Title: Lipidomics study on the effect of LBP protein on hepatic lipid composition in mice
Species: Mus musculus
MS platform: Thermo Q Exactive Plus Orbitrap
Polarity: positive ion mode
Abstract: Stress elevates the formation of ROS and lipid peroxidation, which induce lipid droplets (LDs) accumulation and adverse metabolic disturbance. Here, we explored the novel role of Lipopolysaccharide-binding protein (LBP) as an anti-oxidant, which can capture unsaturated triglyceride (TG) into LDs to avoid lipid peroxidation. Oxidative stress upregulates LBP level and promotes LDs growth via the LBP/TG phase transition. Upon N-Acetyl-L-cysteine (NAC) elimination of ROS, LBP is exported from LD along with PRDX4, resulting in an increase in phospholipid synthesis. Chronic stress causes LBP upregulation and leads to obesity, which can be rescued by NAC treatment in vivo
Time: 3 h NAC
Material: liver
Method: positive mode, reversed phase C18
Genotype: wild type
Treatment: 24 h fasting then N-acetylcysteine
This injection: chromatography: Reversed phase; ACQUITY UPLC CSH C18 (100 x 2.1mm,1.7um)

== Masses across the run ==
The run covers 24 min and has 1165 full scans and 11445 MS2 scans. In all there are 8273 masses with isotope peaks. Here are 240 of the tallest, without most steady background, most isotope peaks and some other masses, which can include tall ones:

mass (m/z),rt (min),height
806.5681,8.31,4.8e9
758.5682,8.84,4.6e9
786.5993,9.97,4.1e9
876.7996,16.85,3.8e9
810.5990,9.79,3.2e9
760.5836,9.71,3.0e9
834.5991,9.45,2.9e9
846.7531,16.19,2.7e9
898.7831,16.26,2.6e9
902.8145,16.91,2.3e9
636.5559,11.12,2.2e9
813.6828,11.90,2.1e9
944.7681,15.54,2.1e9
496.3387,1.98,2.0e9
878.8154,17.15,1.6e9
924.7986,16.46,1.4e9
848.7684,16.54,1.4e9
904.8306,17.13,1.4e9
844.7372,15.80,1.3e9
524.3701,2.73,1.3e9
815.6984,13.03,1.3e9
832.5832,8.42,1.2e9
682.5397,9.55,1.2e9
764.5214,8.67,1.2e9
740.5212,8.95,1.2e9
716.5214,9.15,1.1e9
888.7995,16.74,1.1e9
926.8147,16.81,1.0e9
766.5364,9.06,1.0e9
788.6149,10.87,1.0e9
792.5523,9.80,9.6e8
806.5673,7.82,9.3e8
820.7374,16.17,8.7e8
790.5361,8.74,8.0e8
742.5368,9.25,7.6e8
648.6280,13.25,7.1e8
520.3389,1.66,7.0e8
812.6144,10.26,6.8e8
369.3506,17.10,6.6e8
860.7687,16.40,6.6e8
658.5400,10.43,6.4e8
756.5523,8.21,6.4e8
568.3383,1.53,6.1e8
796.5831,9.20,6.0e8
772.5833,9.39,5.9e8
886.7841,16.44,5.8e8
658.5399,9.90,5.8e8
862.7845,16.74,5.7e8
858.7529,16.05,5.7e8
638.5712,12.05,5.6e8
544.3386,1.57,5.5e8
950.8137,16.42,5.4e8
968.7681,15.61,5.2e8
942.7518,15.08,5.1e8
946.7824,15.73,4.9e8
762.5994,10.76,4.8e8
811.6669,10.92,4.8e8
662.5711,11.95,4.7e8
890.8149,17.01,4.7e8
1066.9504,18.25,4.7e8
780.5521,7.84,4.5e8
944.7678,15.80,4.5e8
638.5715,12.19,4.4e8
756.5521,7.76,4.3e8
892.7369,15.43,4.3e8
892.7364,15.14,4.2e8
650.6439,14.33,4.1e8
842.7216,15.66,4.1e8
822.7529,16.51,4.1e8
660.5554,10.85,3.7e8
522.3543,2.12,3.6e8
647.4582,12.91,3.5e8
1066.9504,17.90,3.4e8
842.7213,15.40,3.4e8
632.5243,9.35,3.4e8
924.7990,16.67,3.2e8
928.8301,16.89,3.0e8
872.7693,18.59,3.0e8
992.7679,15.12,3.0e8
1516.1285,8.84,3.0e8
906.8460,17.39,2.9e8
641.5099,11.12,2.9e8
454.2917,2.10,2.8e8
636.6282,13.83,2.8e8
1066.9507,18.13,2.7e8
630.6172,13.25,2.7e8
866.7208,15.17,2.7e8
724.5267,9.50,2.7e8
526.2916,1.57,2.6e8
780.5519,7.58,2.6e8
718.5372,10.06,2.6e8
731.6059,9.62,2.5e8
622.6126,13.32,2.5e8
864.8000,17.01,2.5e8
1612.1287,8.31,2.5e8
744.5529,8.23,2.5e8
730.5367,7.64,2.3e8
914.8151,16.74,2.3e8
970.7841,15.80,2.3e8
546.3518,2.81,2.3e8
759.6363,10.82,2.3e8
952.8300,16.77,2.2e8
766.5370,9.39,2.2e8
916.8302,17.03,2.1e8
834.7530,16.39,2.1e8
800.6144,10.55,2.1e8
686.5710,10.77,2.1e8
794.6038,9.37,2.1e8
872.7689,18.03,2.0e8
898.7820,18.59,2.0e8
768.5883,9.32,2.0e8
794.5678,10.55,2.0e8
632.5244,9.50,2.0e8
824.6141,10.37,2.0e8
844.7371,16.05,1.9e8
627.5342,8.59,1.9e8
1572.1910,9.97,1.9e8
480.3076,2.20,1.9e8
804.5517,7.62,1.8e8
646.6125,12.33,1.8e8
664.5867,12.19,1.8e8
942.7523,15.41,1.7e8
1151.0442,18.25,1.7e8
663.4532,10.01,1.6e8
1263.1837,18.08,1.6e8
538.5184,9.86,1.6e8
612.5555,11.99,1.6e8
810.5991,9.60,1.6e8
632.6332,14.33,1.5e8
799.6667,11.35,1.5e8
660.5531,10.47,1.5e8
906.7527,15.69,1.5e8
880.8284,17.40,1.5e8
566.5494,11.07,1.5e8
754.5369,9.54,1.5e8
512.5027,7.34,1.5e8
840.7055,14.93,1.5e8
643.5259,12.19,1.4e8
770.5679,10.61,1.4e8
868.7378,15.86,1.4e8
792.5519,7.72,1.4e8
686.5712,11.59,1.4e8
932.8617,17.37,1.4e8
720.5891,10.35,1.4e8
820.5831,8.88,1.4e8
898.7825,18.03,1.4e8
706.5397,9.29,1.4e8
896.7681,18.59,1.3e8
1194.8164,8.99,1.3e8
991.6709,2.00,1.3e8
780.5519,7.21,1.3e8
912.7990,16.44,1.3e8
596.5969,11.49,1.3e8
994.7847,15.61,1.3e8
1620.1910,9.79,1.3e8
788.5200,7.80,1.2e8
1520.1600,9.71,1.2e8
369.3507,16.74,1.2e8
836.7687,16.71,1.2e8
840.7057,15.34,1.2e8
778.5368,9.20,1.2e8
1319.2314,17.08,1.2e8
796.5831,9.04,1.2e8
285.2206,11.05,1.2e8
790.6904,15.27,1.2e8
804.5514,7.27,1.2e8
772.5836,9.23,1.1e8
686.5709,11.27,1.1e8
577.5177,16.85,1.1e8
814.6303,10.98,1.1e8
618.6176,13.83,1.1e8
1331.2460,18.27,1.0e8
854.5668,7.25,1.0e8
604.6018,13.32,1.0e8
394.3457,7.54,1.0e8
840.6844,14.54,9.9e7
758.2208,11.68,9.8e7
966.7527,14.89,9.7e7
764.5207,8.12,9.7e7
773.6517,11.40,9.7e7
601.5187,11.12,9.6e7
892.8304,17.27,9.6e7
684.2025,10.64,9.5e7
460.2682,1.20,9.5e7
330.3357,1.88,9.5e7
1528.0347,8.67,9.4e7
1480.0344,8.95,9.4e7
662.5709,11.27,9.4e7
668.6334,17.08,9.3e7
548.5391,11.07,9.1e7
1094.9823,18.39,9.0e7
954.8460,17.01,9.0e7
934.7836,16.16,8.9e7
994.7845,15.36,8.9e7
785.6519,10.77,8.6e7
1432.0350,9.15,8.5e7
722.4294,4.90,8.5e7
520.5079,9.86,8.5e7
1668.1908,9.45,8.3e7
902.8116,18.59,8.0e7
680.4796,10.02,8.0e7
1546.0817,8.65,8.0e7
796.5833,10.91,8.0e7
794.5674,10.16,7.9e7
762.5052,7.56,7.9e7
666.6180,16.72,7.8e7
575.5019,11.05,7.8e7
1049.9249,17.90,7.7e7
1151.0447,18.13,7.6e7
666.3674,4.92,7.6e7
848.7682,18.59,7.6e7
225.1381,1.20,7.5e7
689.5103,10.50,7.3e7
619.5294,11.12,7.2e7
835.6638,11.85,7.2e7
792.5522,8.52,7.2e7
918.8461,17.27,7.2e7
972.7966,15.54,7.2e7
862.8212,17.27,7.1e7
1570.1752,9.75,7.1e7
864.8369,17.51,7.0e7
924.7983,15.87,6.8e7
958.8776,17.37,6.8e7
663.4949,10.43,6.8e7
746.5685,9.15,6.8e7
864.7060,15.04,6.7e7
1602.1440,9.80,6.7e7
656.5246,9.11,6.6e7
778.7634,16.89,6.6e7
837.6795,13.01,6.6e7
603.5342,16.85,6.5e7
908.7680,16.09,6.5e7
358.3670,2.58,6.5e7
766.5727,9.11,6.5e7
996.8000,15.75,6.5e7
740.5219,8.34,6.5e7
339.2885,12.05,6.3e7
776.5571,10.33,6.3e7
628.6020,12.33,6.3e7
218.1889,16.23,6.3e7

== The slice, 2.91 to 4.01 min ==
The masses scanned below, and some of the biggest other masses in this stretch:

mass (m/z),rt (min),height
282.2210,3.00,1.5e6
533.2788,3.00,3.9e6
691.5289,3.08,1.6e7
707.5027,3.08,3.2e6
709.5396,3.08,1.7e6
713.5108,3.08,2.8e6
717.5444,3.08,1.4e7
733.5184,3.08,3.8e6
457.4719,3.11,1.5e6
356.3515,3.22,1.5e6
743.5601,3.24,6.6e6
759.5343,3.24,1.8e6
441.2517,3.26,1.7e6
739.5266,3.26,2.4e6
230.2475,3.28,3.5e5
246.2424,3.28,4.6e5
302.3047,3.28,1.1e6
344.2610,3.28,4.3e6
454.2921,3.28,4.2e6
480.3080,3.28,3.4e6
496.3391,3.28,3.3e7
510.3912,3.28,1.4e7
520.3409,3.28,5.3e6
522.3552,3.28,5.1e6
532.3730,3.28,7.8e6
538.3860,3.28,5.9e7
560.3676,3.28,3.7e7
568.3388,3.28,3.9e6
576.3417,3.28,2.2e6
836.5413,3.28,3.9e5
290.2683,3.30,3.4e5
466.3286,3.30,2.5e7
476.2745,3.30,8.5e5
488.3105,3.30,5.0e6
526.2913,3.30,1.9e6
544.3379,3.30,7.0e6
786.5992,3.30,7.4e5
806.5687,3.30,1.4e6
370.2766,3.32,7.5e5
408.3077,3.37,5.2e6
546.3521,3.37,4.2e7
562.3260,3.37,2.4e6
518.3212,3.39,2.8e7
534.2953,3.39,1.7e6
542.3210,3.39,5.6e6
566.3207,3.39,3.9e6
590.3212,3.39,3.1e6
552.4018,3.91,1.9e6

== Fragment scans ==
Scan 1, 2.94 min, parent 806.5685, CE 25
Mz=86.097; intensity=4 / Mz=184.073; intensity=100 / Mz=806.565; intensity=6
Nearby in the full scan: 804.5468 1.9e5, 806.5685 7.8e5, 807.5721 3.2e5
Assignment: Assigned ions: 184.073 C5H15NO4P+, 86.097 C5H12N+. Lipid: PC 38:6 (C46H80NO8P, [M+H]+). Sum composition; the individual chains are not resolved.

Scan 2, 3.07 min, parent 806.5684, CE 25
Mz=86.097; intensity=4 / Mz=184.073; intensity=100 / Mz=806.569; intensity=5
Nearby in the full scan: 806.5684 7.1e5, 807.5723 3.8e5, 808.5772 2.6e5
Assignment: Assigned ions: 184.073 C5H15NO4P+, 86.097 C5H12N+. Lipid PC 38:6 (C46H80NO8P, [M+H]+); chains and positions are not fixed.

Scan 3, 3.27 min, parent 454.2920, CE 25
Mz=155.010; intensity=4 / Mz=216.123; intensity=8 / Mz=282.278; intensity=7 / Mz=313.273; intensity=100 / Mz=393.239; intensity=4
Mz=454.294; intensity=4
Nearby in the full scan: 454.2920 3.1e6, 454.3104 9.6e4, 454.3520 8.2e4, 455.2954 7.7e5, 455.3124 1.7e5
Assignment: Assigned product ions: 216.123 C10H18NO4+, 155.010 C3H8O5P+. Level 3: LPE 16:0 | C21H44NO7P | [M+H]+. The spectrum gives chain length, not branching or attachment site.

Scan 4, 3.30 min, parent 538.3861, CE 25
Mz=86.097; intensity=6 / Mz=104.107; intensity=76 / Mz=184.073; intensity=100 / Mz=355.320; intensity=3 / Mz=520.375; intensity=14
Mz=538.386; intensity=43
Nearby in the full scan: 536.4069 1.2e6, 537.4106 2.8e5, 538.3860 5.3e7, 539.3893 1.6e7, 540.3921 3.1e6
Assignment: Fragment formulas: 184.073 C5H15NO4P+, 104.107 C5H14NO+. lysophosphatidylcholine; LPC 19:0; C27H56NO7P; [M+H]+.

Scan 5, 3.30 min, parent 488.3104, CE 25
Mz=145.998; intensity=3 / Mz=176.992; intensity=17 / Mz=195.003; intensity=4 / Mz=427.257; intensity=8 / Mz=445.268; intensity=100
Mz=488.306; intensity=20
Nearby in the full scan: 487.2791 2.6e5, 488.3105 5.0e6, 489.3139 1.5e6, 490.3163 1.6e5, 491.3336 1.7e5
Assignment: Fragments: 445.268 C21H43NaO6P+, 176.992 C3H7NaO5P+. Likely the lipid LPE O-18:1 (C23H48NO6P, [M+Na]+).

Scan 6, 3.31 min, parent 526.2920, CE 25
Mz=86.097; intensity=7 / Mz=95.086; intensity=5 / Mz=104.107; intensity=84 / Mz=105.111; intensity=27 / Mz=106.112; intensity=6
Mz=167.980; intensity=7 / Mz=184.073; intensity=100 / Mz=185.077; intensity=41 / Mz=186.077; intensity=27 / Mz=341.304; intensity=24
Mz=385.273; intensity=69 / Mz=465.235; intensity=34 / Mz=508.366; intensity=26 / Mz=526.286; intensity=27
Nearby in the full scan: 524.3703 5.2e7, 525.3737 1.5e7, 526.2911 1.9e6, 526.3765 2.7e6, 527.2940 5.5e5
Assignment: Assigned ions: 184.073 C5H15NO4P+, 104.107 C5H14NO+, 95.086 C7H11+, 86.097 C5H12N+. Composition C27H45NO7P+; not identified further. The spectrum may be mixed.

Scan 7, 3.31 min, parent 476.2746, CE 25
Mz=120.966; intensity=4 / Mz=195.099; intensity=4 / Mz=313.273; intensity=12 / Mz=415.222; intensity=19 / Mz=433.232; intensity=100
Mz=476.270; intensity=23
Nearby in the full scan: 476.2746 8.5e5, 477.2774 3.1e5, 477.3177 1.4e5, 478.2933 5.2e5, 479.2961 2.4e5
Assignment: Appears at about the same time as scan 3, and the two masses fit one molecule, C21H44NO7P, as [M+H]+ there and [M+Na]+ here. That would make the ion C21H44NNaO7P+.

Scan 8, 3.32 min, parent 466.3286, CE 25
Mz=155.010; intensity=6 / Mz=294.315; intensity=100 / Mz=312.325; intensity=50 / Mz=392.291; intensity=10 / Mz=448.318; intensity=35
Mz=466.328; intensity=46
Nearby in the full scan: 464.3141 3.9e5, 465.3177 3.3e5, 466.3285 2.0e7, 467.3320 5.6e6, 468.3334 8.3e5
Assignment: Appears at about the same time as scan 5, and together they fit one molecule, C23H48NO6P, as [M+Na]+ there and [M+H]+ here. The ion is then C23H49NO6P+.

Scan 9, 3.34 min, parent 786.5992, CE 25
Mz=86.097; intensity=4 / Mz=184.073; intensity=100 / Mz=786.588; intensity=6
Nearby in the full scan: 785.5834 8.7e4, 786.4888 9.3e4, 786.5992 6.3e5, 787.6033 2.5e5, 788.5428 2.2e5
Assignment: Assigned ions: 184.073 C5H15NO4P+, 86.097 C5H12N+. Composition C44H85NO8P+; not identified further.

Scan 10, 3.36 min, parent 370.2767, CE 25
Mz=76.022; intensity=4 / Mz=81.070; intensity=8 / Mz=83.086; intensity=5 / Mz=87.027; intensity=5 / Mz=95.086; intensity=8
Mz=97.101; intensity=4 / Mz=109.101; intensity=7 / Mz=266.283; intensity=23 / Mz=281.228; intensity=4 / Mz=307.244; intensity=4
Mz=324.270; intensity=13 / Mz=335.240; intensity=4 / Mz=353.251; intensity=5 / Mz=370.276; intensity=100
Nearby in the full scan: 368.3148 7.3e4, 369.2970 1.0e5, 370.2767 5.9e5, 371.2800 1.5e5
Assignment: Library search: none. No formula scored well. Mass differences fit NH3 to 353.251, H2O + NH3 to 335.240. Fragments with one fitting formula: 109.101 C8H13+, 97.101 C7H13+, 95.086 C7H11+, 83.086 C6H11+, 81.070 C6H9+.

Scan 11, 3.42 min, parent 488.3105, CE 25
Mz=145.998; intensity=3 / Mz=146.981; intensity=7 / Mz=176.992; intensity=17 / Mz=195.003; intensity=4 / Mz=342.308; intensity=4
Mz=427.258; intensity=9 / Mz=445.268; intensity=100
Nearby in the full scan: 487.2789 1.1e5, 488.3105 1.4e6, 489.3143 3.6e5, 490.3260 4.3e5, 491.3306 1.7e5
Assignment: Fragments: 445.268 C21H43NaO6P+, 427.258 C21H41NaO5P+, 176.992 C3H7NaO5P+. Likely the lipid LPE O-18:1 (C23H48NO6P, [M+Na]+).

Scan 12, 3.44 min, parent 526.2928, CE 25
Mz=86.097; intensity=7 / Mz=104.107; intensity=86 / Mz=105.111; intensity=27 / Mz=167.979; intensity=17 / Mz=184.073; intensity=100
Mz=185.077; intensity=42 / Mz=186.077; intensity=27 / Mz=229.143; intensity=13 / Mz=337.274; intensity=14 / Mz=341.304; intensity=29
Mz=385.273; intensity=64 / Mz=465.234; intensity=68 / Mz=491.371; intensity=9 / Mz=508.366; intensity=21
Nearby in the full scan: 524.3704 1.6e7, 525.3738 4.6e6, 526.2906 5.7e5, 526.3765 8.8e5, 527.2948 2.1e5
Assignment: Fragment formulas: 184.073 C5H15NO4P+, 104.107 C5H14NO+. Tentative composition C27H45NO7P+. The spectrum may be mixed.

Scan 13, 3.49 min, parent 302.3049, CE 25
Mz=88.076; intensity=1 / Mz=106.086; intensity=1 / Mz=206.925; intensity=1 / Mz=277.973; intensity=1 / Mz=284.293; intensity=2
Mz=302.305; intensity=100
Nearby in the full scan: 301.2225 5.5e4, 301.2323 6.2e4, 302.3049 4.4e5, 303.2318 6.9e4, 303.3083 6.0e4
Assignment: Peaks explained: 106.086 C4H12NO2+, 88.076 C4H10NO+. Composition C18H40NO2+; not identified further.

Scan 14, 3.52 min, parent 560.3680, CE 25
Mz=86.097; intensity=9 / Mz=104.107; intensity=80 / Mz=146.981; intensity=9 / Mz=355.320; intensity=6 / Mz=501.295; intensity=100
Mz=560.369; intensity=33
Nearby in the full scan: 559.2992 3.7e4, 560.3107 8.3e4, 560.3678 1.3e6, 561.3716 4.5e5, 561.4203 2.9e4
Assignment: This mass peaks at the same time as that of scan 4, and together they fit one molecule, C27H56NO7P, as [M+H]+ there and [M+Na]+ here. So this ion is probably C27H56NNaO7P+.

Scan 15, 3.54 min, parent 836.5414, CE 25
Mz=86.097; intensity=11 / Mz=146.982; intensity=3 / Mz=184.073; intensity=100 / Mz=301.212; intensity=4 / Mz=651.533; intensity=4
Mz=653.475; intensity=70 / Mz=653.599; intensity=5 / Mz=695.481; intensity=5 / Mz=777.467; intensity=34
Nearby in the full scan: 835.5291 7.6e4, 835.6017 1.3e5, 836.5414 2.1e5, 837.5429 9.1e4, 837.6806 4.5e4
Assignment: Fragment formulas: 653.475 C34H70O9P+, 184.073 C5H15NO4P+. [M+H]+ of C46H78NO10P; a weak lead is CCCc1oc(CCCCCCCCC(=O)OCC(COP(=O)([O-])OCC[N+](C)(C)C)OC(=O)CCCC=CCC=CCC=CCC=CCCCCCO)c(C)c1C or something close to it. Class: Glycerophospholipids.

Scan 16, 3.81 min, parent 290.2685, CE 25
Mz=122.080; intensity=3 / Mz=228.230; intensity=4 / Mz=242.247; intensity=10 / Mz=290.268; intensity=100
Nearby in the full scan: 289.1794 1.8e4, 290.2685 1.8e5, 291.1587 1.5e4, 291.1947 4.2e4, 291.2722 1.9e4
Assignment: Tentative composition C16H36NO3+.

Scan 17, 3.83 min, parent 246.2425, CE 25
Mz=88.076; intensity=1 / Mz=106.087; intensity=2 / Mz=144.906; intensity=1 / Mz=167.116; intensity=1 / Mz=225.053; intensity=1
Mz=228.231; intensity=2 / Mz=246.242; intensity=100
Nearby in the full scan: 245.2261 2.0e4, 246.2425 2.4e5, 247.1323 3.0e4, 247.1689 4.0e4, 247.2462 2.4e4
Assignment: Composition C14H32NO2+; not identified further. A better scan would help confirm this.

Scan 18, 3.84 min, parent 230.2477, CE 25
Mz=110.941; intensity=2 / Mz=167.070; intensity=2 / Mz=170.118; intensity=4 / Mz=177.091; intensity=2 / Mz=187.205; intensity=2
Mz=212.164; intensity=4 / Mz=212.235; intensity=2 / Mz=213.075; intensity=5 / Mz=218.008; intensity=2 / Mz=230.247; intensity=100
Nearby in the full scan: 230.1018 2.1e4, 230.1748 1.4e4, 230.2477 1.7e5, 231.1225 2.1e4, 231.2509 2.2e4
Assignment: Tentative composition C14H32NO+.

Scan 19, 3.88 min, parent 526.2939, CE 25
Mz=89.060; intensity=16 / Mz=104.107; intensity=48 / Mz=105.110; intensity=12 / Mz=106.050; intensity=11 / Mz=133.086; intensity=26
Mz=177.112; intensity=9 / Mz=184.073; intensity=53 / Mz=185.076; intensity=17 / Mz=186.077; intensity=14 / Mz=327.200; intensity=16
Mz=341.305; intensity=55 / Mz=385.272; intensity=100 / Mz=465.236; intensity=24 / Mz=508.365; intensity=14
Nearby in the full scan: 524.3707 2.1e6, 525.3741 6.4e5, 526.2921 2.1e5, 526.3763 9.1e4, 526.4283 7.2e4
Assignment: Fragment formulas: 341.305 C21H41O3+, 184.073 C5H15NO4P+, 104.107 C5H14NO+. Tentative composition C27H45NO7P+. The spectrum may be mixed.

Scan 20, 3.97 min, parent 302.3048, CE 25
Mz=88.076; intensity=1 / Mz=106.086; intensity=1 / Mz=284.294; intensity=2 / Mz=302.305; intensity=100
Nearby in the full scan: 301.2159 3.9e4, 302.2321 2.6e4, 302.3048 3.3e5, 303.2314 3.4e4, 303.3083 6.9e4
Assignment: Composition C18H40NO2+; not identified further.

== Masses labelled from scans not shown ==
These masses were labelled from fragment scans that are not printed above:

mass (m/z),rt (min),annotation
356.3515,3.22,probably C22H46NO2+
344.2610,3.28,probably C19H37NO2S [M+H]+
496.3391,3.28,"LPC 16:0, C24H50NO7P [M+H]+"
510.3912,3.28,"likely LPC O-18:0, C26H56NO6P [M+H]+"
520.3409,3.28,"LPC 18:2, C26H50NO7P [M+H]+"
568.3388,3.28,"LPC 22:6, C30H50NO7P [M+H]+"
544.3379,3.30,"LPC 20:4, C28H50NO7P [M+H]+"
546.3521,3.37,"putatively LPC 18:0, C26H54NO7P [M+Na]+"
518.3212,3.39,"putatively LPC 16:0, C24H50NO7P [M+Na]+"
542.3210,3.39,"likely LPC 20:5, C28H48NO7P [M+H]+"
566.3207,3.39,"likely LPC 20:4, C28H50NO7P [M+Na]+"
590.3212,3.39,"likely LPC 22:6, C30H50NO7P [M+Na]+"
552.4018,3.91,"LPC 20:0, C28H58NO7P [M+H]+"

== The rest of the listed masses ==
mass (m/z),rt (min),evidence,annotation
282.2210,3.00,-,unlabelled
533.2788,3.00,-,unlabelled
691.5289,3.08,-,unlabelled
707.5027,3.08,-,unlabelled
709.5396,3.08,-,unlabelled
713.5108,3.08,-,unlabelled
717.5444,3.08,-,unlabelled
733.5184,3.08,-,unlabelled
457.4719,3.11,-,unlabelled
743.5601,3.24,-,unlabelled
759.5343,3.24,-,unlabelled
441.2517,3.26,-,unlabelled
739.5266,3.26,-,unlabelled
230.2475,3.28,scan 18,tentatively C14H32NO+
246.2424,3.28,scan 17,probably C14H32NO2+
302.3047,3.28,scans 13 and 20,probably C18H40NO2+
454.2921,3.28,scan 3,"LPE 16:0, C21H44NO7P [M+H]+"
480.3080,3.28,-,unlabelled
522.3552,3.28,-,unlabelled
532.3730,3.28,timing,probably [M+Na]+ of the molecule that gives 510.3912 (likely LPC O-18:0)
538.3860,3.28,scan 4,"LPC 19:0, C27H56NO7P [M+H]+"
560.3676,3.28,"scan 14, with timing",probably [M+Na]+ of the molecule that gives 538.3860 (LPC 19:0)
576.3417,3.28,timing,probably [M+K]+ of the molecule that gives 538.3860 (LPC 19:0)
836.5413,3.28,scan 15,"tentatively CCCc1oc(CCCCCCCCC(=O)OCC(COP(=O)([O-])OCC[N+](C)(C)C)OC(=O)CCCC=CCC=CCC=CCC=CCCCCCO)c(C)c1C or an isomer, C46H78NO10P [M+H]+"
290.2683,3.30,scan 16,tentatively C16H36NO3+
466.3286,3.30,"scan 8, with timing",probably [M+H]+ of the molecule that gives 488.3105 (likely LPE O-18:1)
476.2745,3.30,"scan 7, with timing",probably [M+Na]+ of the molecule that gives 454.2921 (LPE 16:0)
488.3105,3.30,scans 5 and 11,"likely LPE O-18:1, C23H48NO6P [M+Na]+"
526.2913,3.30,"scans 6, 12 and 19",probably C27H45NO7P+ (the spectrum may be mixed)
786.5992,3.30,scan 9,C44H85NO8P+
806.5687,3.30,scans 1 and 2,"PC 38:6, C46H80NO8P [M+H]+"
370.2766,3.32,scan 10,unlabelled
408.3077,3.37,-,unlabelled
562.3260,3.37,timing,probably [M+K]+ of the molecule that gives 546.3521 (putatively LPC 18:0)
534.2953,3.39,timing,probably [M+K]+ of the molecule that gives 518.3212 (putatively LPC 16:0)

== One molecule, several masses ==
- At 3.28 min, 3 masses probably come from one molecule, LPC 19:0 (C27H56NO7P): 538.3860 [M+H]+, 560.3676 [M+Na]+ and 576.3417 [M+K]+.
- At 3.28 min, 2 masses probably come from one molecule, LPE 16:0 (C21H44NO7P): 454.2921 [M+H]+ and 476.2745 [M+Na]+.
- At 3.28 min, 2 masses probably come from one molecule, likely LPC O-18:0 (C26H56NO6P): 510.3912 [M+H]+ and 532.3730 [M+Na]+.
- At 3.30 min, 2 masses probably come from one molecule, likely LPE O-18:1 (C23H48NO6P): 488.3105 [M+Na]+ and 466.3286 [M+H]+.
- At 3.37 min, 2 masses probably come from one molecule, putatively LPC 18:0 (C26H54NO7P): 546.3521 [M+Na]+ and 562.3260 [M+K]+.
- At 3.39 min, 2 masses probably come from one molecule, putatively LPC 16:0 (C24H50NO7P): 518.3212 [M+Na]+ and 534.2953 [M+K]+.